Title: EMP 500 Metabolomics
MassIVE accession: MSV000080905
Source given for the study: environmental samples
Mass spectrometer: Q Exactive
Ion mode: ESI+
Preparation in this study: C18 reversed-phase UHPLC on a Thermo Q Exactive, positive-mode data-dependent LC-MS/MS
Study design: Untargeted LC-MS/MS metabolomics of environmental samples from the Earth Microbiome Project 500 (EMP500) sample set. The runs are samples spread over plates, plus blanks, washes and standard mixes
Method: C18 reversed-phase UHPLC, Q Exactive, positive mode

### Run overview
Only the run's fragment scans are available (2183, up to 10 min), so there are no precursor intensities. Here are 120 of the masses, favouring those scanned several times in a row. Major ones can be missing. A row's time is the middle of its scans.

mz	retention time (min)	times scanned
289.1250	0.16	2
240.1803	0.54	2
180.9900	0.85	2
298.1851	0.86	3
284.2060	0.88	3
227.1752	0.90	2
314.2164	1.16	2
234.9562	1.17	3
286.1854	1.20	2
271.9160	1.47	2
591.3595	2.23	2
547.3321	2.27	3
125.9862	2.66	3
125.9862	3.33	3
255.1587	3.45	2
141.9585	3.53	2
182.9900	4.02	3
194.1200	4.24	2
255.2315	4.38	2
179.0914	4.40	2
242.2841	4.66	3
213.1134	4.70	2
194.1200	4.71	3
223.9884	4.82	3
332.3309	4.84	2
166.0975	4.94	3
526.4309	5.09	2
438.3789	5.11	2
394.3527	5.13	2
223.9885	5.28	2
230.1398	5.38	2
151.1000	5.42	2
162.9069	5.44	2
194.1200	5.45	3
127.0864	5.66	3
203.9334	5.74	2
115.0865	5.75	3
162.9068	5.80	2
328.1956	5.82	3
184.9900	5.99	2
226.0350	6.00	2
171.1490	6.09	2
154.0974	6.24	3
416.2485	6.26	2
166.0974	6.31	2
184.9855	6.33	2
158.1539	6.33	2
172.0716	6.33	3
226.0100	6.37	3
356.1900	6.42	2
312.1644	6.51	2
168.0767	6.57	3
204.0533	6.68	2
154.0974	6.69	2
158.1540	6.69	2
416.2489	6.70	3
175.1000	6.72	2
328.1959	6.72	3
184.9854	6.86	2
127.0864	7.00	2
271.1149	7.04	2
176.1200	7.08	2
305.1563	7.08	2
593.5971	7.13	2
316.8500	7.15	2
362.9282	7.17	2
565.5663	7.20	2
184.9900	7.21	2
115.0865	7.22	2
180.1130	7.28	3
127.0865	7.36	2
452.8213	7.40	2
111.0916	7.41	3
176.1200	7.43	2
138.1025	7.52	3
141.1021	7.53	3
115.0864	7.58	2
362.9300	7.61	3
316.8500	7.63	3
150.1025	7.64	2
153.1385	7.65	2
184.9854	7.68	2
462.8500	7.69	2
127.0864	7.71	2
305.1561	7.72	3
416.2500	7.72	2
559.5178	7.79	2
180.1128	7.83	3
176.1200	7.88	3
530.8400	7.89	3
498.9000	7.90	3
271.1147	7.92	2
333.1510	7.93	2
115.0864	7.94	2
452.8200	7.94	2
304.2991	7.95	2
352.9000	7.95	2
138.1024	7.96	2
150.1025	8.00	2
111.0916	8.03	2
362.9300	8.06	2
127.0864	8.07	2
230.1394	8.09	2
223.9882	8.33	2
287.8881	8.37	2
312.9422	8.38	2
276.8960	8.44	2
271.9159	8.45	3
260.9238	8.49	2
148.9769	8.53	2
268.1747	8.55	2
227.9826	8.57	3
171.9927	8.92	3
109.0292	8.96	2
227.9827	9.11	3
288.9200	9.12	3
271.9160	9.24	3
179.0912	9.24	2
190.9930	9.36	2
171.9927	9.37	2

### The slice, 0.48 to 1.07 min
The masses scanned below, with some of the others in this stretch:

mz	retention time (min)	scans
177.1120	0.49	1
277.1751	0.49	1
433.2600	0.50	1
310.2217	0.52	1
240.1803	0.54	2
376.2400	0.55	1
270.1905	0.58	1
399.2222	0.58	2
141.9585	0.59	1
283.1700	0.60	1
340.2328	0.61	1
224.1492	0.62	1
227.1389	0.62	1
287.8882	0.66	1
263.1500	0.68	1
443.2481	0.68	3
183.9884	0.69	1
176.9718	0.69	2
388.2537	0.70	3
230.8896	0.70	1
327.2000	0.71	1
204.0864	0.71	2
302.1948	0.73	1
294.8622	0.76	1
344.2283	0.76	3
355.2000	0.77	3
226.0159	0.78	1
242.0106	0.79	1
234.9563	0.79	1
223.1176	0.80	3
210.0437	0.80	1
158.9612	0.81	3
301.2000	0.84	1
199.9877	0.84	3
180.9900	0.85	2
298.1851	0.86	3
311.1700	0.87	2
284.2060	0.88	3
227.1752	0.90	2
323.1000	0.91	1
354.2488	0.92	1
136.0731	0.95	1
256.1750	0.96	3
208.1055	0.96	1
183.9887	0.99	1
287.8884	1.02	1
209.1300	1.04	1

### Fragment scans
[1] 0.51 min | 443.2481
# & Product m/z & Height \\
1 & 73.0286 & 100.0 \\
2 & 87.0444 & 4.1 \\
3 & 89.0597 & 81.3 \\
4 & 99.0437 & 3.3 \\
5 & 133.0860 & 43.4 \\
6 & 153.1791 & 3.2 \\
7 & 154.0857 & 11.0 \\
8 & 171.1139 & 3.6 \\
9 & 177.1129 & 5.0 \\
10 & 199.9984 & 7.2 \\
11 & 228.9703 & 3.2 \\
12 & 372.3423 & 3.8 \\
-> C19H39O11+; most likely C19H38O11 as [M+H]+. No structure assigned. Estimated probability 0.76.
Annotated peaks:
- 73.0286 C3H5O2+
- 87.0444 C4H7O2+
- 89.0597 C4H9O2+
- 177.1129 C8H17O4+
Ranked candidates for C19H38O11 [M+H]+:
- O=COCCOCCOCCOCCOCCOCCOCCOCCOCCO (in silico) (0.17)
- O=C(O)CCOCCOCCOCCOCCOCCOCCOCCOCCO (0.05)
- something else (0.78)

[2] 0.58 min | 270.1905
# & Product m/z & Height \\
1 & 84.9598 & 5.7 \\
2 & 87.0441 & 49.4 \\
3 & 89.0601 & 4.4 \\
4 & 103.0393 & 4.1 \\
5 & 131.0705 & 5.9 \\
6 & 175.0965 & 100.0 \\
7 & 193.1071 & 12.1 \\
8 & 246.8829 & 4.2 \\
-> Best ion formula, uncertain: C11H28NO6+. Estimated probability 0.50.
Annotated peaks:
- 87.0441 C4H7O2+
- 89.0601 C4H9O2+
- 103.0393 C4H7O3+
- 131.0705 C6H11O3+
- 175.0965 C8H15O4+
- 193.1071 C8H17O5+

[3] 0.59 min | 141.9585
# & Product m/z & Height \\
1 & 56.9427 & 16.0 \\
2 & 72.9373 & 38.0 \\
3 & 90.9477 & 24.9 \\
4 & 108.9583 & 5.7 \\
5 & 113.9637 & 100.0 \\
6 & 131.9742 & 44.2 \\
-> Likely inorganic or metal-containing ion. Estimated probability 0.80.

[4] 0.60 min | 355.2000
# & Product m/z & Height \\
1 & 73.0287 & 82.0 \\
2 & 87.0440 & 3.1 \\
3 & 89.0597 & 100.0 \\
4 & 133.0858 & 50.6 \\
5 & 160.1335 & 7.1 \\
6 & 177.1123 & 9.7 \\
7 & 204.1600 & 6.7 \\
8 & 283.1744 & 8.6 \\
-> By mass alone: 89.0597 C4H9O2+, 73.0287 C3H5O2+. Commonly read as 89.0597 (polyethylene glycol unit), though other structures fit. Formula: undetermined. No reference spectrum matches.

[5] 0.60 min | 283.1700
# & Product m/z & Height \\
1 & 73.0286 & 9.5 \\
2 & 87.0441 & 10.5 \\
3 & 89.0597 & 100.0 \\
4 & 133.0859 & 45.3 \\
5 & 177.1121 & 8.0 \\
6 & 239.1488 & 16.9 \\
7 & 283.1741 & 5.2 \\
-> By mass alone: 89.0597 C4H9O2+, 87.0441 C4H7O2+, 73.0286 C3H5O2+. Commonly read as 89.0597 (polyethylene glycol unit), though other structures fit. Formula: undetermined. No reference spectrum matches.

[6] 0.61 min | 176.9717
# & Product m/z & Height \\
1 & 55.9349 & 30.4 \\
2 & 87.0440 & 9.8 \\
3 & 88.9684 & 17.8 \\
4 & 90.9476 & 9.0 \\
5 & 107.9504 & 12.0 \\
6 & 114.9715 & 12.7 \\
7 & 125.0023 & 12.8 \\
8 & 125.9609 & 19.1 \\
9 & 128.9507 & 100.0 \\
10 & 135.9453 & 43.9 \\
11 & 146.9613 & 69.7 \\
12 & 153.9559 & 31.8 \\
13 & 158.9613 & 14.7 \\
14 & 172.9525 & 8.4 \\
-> Likely inorganic or metal-containing ion. Estimated probability 0.80.

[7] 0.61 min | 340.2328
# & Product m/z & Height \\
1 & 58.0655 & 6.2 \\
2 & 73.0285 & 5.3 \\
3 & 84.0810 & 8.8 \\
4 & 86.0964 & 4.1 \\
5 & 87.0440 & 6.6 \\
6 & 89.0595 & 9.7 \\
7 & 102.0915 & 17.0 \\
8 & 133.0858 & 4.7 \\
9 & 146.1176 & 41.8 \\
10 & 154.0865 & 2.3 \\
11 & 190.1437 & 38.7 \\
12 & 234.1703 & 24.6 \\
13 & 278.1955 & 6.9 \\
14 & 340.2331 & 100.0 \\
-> Best ion formula, uncertain: C15H34NO7+. Estimated probability 0.70.
Annotated peaks:
- 58.0655 C3H8N+
- 73.0285 C3H5O2+
- 84.0810 C5H10N+
- 86.0964 C5H12N+
- 87.0440 C4H7O2+
- 89.0595 C4H9O2+
- 102.0915 C5H12NO+
- 146.1176 C7H16NO2+
- 154.0865 C8H12NO2+
- 190.1437 C9H20NO3+
- 234.1703 C11H24NO4+
- 278.1955 C13H28NO5+
- 340.2331 C15H34NO7+ precursor

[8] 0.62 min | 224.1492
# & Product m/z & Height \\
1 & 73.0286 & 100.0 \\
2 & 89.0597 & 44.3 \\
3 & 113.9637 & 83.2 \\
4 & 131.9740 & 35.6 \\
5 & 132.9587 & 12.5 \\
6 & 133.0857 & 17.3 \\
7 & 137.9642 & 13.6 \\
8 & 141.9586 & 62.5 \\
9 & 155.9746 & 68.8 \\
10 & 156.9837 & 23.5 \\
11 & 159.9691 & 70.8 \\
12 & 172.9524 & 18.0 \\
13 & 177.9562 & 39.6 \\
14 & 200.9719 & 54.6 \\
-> C9H22NO5+; most likely C9H18O5 as [M+NH4]+. No structure assigned. Much of the strong signal is not assigned to this ion.

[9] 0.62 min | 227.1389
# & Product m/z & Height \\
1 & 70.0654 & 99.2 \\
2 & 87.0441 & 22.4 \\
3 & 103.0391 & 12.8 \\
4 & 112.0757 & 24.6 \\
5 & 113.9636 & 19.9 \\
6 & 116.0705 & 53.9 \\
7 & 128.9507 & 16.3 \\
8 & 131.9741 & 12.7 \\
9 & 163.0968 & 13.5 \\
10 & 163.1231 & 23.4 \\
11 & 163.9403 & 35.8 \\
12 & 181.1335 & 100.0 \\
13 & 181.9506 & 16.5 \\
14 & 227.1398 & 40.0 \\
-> C11H19N2O3+; most likely C11H18N2O3 as [M+H]+. No structure assigned. Estimated probability 0.94. Likely class: Carboxylic acids and derivatives.
Annotated peaks:
- 70.0654 C4H8N+
- 87.0441 C4H7O2+
- 103.0391 C4H7O3+
- 112.0757 C6H10NO+
- 116.0705 C5H10NO2+
- 163.1231 C10H15N2+
- 181.1335 C10H17N2O+
- 227.1398 C11H19N2O3+ precursor
Ranked candidates for C11H18N2O3 [M+H]+:
- CC(=O)N1CCC(N(CC(=O)O)C2CC2)C1 (0.14)
- CC1CC(NC(=O)N2CCCC2C(=O)O)C1 (0.04)
- 1-(cyclopentylcarbamoyl)pyrrolidine-2-carboxylic acid, O=C(O)C1CCCN1C(=O)NC1CCCC1 (0.04)
- something else (0.78)

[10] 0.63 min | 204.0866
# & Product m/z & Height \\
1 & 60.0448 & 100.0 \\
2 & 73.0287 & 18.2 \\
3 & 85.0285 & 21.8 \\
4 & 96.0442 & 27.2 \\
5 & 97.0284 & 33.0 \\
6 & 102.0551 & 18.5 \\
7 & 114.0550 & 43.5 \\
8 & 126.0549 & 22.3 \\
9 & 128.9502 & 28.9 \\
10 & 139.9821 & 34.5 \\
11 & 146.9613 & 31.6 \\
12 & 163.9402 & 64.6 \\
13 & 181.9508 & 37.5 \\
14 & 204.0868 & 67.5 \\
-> Composition C8H14NO5+; not identified further. Estimated probability 0.99.
Annotated peaks:
- 60.0448 C2H6NO+
- 73.0287 C3H5O2+
- 85.0285 C4H5O2+
- 96.0442 C5H6NO+
- 97.0284 C5H5O2+
- 102.0551 C4H8NO2+
- 114.0550 C5H8NO2+
- 126.0549 C6H8NO2+
- 204.0868 C8H14NO5+ precursor
Ranked candidates:
- CC(=O)NC1C(O)C(O)OC(CO)C1O as [M+H-H2O]+ (0.07)
- CC(=O)NC1C(O)C2COC(O2)C1O as [M+H]+ (0.06)
- something else (0.87)

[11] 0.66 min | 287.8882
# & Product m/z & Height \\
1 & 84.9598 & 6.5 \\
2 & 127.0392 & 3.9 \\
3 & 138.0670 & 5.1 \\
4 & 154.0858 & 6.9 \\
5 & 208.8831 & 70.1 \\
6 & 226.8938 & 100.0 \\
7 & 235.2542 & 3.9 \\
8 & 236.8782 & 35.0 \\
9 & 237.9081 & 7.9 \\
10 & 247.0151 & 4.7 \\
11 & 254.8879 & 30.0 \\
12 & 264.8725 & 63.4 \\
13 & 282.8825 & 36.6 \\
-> Likely inorganic or metal-containing ion. Estimated probability 0.80.

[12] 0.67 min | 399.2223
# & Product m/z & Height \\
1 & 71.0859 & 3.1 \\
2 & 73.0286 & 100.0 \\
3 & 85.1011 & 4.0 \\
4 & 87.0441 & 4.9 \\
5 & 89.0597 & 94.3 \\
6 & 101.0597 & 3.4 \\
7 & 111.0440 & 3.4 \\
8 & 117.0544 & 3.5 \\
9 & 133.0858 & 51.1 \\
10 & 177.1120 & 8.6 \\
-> C17H35O10+; most likely C17H34O10 as [M+H]+. No structure assigned. Estimated probability 0.93.
Annotated peaks:
- 73.0286 C3H5O2+
- 87.0441 C4H7O2+
- 89.0597 C4H9O2+
- 177.1120 C8H17O4+
Ranked candidates for C17H34O10 [M+H]+:
- O=COCCOCCOCCOCCOCCOCCOCCOCCO (in silico) (0.17)
- O=C(O)CCOCCOCCOCCOCCOCCOCCOCCO (0.15)
- something else (0.68)

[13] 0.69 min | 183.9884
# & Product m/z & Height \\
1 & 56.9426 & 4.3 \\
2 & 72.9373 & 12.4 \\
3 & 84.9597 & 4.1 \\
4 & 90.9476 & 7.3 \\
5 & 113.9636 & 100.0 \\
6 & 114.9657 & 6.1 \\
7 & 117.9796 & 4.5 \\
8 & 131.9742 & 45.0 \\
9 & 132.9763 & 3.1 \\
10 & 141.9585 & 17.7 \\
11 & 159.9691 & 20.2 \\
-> Likely inorganic or metal-containing ion. Estimated probability 0.80.

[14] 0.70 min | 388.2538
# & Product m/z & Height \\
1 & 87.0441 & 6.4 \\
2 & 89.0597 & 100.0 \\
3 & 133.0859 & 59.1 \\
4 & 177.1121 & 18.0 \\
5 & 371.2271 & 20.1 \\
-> Octaethylene glycol, OCCOCCOCCOCCOCCOCCOCCOCCO; C16H34O9, [M+NH4]+. No standard was run. Estimated probability 0.90. Likely class: Organooxygen compounds.
Annotated peaks:
- 87.0441 C4H7O2+
- 89.0597 C4H9O2+ (piece *CCOCCO)
- 177.1121 C8H17O4+ (piece *CCOCCOCCOCCO)
- 371.2271 C16H35O9+
Ranked candidates for C16H34O9 [M+NH4]+:
- Octaethylene glycol, OCCOCCOCCOCCOCCOCCOCCOCCO (0.90)
- something else (0.10)

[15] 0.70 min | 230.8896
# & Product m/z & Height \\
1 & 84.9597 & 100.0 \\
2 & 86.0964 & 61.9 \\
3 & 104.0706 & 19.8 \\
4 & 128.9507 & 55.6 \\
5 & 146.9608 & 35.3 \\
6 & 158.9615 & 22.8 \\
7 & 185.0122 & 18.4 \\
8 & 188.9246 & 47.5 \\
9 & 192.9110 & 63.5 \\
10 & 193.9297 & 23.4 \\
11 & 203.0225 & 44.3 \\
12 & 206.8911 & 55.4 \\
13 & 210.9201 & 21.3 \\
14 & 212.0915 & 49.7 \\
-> Formula: undetermined. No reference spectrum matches.

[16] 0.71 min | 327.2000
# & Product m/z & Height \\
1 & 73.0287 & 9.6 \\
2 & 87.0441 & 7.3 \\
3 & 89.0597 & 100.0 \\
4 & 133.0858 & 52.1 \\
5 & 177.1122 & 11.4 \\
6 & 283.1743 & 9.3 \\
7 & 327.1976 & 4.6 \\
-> [M+H]+ of C14H30O8, probably heptaethylene glycol, OCCOCCOCCOCCOCCOCCOCCO. Estimated probability 0.74. Likely class: Organooxygen compounds.
Annotated peaks:
- 73.0287 C3H5O2+
- 87.0441 C4H7O2+
- 89.0597 C4H9O2+ (piece *CCOCCO)
- 177.1122 C8H17O4+ (piece *CCOCCOCCOCCO)
- 283.1743 C12H27O7+
- 327.1976 C14H31O8+ precursor
Ranked candidates for C14H30O8 [M+H]+:
- heptaethylene glycol, OCCOCCOCCOCCOCCOCCOCCO (0.74)
- something else (0.26)

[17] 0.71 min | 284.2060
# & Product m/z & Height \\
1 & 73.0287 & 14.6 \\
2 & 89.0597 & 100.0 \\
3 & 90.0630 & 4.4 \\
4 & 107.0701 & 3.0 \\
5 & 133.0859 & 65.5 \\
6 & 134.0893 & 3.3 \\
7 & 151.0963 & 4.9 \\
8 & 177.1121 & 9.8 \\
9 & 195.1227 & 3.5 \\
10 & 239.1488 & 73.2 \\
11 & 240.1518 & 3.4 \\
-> C12H30NO6+; most likely C12H26O6 as [M+NH4]+. No structure assigned. Estimated probability 0.92. Likely class: Organooxygen compounds.
Annotated peaks:
- 73.0287 C3H5O2+
- 89.0597 C4H9O2+
- 151.0963 C6H15O4+
- 239.1488 C10H23O6+
Ranked candidates for C12H26O6 [M+NH4]+:
- 3,6,9,12,15-Pentaoxaheptadecan-1-ol, CCOCCOCCOCCOCCOCCO (0.54)
- something else (0.46)

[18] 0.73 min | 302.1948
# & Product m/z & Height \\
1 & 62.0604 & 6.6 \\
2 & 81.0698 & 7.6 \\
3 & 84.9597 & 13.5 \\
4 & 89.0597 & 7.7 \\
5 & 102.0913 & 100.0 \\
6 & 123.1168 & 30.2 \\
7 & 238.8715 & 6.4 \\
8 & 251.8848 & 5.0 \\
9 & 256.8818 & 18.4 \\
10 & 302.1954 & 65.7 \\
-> Tentatively CC1(C)CC(OC(=O)CCC(=O)O)CC(C)(C)N1CCO (C15H27NO5, [M+H]+). A better scan would help confirm this. Estimated probability 0.54.
Annotated peaks:
- 62.0604 C2H8NO+
- 81.0698 C6H9+
- 89.0597 C4H9O2+
- 102.0913 C5H12NO+
- 123.1168 C9H15+
- 302.1954 C15H28NO5+ precursor
Ranked candidates for C15H27NO5 [M+H]+:
- CC1(C)CC(OC(=O)CCC(=O)O)CC(C)(C)N1CCO (0.54)
- CC1(C)CC(O)CC(C)(C)N1CCOC(=O)CCC(=O)O (0.04)
- CCON1C(C)(C)CC(OC(=O)CCC(=O)O)CC1(C)C (0.03)
- CC(O)N1C(C)(C)CC(OC(=O)CCC(=O)O)CC1(C)C (0.03)
- something else (0.36)

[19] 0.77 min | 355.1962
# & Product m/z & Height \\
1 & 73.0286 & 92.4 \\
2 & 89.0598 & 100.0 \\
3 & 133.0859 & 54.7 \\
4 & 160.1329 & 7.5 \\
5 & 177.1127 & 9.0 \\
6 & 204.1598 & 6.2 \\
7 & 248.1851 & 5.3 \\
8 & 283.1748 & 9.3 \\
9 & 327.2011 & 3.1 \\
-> C15H31O9+; most likely C15H30O9 as [M+H]+. No structure assigned. Estimated probability 0.98. Likely class: Carboxylic acids and derivatives.
Annotated peaks:
- 73.0286 C3H5O2+
- 89.0598 C4H9O2+
- 177.1127 C8H17O4+
- 283.1748 C12H27O7+
Ranked candidates for C15H30O9 [M+H]+:
- O=COCCOCCOCCOCCOCCOCCOCCO (in silico) (0.22)
- something else (0.78)

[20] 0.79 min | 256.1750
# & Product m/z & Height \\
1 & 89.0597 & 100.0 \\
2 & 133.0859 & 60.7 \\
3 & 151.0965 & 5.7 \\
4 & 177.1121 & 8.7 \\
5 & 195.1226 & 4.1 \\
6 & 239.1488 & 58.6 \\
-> pentaethylene glycol, OCCOCCOCCOCCOCCO; C10H22O6, [M+NH4]+. No standard was run. Estimated probability 0.91. Likely class: Organooxygen compounds.
Annotated peaks:
- 89.0597 C4H9O2+ (piece *CCOCCO)
- 151.0965 C6H15O4+ (piece *OCCOCCOCCO)
- 177.1121 C8H17O4+ (piece *CCOCCOCCOCCO)
- 195.1226 C8H19O5+ (piece *OCCOCCOCCOCCO)
- 239.1488 C10H23O6+
Ranked candidates for C10H22O6 [M+NH4]+:
- pentaethylene glycol, OCCOCCOCCOCCOCCO (0.91)
- something else (0.09)

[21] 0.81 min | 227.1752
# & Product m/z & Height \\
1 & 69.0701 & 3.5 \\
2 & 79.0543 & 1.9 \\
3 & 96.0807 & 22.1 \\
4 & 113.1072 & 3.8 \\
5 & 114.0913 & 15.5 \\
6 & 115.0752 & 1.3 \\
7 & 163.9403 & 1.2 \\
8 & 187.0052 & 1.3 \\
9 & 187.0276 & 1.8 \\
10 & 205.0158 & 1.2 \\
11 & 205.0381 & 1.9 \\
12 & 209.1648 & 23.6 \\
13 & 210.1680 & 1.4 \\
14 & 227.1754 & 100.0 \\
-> Composition C12H23N2O2+; not identified further. Estimated probability 0.99.
Annotated peaks:
- 69.0701 C5H9+
- 79.0543 C6H7+
- 96.0807 C6H10N+
- 113.1072 C6H13N2+
- 114.0913 C6H12NO+
- 115.0752 C6H11O2+
- 209.1648 C12H21N2O+
- 227.1754 C12H23N2O2+ precursor

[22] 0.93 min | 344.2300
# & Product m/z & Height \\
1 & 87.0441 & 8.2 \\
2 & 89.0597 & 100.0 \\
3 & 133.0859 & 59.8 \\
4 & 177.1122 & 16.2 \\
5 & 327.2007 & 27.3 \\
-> heptaethylene glycol, OCCOCCOCCOCCOCCOCCOCCO; C14H30O8, [M+NH4]+. No standard was run. Estimated probability 0.96. Likely class: Organooxygen compounds.
Annotated peaks:
- 87.0441 C4H7O2+
- 89.0597 C4H9O2+ (piece *CCOCCO)
- 177.1122 C8H17O4+ (piece *CCOCCOCCOCCO)
- 327.2007 C14H31O8+
Ranked candidates for C14H30O8 [M+NH4]+:
- heptaethylene glycol, OCCOCCOCCOCCOCCOCCOCCO (0.96)
- something else (0.04)

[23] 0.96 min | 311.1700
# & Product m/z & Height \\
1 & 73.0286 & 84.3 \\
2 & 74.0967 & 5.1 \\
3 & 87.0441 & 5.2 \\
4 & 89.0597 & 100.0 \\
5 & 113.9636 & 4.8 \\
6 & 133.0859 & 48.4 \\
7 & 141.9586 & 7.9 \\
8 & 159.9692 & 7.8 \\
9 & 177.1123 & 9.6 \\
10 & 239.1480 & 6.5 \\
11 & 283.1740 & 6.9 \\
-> C13H27O8+; most likely C13H26O8 as [M+H]+. No structure assigned. Estimated probability 0.97. Likely class: Carboxylic acids and derivatives.
Annotated peaks:
- 73.0286 C3H5O2+
- 87.0441 C4H7O2+
- 89.0597 C4H9O2+
- 177.1123 C8H17O4+
- 239.1480 C10H23O6+
- 283.1740 C12H27O7+
Ranked candidates for C13H26O8 [M+H]+:
- O=COCCOCCOCCOCCOCCOCCO (0.58)
- O=C(O)CCOCCOCCOCCOCCOCCO (0.03)
- something else (0.39)

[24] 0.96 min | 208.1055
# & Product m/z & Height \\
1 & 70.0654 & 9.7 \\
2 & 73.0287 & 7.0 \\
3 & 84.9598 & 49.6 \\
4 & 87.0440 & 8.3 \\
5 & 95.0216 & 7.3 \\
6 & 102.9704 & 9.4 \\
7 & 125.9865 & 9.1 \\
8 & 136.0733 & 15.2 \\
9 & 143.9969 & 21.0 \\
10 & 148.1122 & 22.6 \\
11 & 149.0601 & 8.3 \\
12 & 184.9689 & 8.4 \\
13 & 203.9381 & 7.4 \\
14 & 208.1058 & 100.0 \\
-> By mass alone: 87.0440 C4H7O2+, 73.0287 C3H5O2+, 70.0654 C4H8N+. Commonly read as 70.0654 (proline immonium), though other structures fit. Formula: undetermined. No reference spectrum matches.

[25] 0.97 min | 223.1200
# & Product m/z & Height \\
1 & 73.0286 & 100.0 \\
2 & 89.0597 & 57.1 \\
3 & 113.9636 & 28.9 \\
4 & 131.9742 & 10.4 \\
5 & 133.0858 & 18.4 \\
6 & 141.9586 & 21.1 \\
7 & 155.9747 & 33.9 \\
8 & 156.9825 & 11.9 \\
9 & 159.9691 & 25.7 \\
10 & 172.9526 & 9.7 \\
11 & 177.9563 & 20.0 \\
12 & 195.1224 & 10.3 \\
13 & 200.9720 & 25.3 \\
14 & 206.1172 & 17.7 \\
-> By mass alone: 89.0597 C4H9O2+, 73.0286 C3H5O2+. Commonly read as 89.0597 (polyethylene glycol unit), though other structures fit. Formula: undetermined. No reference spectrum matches.

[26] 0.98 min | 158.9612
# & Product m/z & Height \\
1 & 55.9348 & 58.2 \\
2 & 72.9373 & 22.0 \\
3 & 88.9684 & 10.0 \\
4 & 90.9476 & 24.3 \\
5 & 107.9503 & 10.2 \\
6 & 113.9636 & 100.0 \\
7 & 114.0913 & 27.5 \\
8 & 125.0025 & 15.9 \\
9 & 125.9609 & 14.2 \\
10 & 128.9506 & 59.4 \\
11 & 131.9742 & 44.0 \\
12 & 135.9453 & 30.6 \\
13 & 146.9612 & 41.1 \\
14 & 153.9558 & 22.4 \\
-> Likely inorganic or metal-containing ion. Estimated probability 0.80.

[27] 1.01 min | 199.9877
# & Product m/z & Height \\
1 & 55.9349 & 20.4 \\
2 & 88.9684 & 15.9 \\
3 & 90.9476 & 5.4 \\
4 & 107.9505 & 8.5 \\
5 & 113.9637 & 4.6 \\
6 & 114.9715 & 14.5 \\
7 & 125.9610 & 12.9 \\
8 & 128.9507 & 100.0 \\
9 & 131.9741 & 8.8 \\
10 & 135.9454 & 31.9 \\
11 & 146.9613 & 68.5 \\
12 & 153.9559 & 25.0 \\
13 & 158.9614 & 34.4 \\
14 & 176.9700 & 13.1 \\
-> Likely inorganic or metal-containing ion. Estimated probability 0.80.

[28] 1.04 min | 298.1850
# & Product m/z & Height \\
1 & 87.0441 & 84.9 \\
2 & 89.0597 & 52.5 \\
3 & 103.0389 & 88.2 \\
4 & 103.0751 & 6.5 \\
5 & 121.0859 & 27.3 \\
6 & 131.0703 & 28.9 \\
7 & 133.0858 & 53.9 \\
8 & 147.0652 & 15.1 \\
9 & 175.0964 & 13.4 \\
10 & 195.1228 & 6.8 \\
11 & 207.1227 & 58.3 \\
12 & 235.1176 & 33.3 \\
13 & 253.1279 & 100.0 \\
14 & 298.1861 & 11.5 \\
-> C12H28NO7+; most likely C12H24O7 as [M+NH4]+. No structure assigned. Estimated probability 0.97. Likely class: Carboxylic acids and derivatives.
Annotated peaks:
- 87.0441 C4H7O2+
- 89.0597 C4H9O2+
- 103.0389 C4H7O3+
- 103.0751 C5H11O2+
- 121.0859 C5H13O3+
- 131.0703 C6H11O3+
- 147.0652 C6H11O4+
- 195.1228 C8H19O5+
- 207.1227 C9H19O5+
- 235.1176 C10H19O6+
- 253.1279 C10H21O7+
- 298.1861 C12H28NO7+ precursor
Ranked candidates for C12H24O7 [M+NH4]+:
- CCOC(=O)COCCOCCOCCOCCO (0.48)
- something else (0.52)

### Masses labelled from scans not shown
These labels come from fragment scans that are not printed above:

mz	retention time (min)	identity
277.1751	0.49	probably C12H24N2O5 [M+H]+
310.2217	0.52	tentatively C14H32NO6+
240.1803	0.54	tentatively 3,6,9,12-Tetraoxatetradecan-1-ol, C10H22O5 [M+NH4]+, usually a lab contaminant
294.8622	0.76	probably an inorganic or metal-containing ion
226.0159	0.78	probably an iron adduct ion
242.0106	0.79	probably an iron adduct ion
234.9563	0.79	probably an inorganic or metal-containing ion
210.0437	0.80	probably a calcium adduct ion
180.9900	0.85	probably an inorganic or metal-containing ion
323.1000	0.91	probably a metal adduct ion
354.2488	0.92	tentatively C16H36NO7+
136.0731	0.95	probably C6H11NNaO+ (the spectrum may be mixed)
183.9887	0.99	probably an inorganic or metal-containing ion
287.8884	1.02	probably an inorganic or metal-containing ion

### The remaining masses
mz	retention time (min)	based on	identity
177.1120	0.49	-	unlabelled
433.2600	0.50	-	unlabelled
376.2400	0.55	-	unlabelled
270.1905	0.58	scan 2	tentatively C11H28NO6+
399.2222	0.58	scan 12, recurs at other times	probably C17H34O10 [M+H]+ (perhaps background, or a peak's tail)
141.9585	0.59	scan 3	probably an inorganic or metal-containing ion
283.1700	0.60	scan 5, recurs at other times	unlabelled (perhaps background, or a peak's tail)
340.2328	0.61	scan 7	tentatively C15H34NO7+
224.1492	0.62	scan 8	probably C9H18O5 [M+NH4]+ (the spectrum may be mixed)
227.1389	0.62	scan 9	probably C11H18N2O3 [M+H]+
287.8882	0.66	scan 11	probably an inorganic or metal-containing ion
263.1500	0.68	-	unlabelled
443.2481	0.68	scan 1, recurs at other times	probably C19H38O11 [M+H]+ (perhaps background, or a peak's tail)
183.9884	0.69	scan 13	probably an inorganic or metal-containing ion
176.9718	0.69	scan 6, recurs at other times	probably an inorganic or metal-containing ion (perhaps background, or a peak's tail)
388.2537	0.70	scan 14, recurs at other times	Octaethylene glycol, C16H34O9 [M+NH4]+, usually a lab contaminant (perhaps background, or a peak's tail)
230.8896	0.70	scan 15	unlabelled
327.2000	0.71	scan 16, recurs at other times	likely heptaethylene glycol, C14H30O8 [M+H]+, usually a lab contaminant (perhaps background, or a peak's tail)
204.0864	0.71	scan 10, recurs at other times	C8H14NO5+ (perhaps background, or a peak's tail)
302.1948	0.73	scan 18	tentatively CC1(C)CC(OC(=O)CCC(=O)O)CC(C)(C)N1CCO, C15H27NO5 [M+H]+, usually a lab contaminant
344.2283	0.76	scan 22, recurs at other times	heptaethylene glycol, C14H30O8 [M+NH4]+, usually a lab contaminant (perhaps background, or a peak's tail)
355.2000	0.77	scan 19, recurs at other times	probably C15H30O9 [M+H]+ (perhaps background, or a peak's tail)
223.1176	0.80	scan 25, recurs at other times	unlabelled (perhaps background, or a peak's tail)
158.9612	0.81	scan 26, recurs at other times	probably an inorganic or metal-containing ion (perhaps background, or a peak's tail)
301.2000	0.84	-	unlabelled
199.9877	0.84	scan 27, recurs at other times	probably an inorganic or metal-containing ion (perhaps background, or a peak's tail)
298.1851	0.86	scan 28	probably C12H24O7 [M+NH4]+
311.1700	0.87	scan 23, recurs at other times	probably C13H26O8 [M+H]+ (perhaps background, or a peak's tail)
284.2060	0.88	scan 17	probably C12H26O6 [M+NH4]+
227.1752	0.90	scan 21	C12H23N2O2+
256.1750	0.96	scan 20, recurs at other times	pentaethylene glycol, C10H22O6 [M+NH4]+, usually a lab contaminant (perhaps background, or a peak's tail)
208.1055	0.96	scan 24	unlabelled
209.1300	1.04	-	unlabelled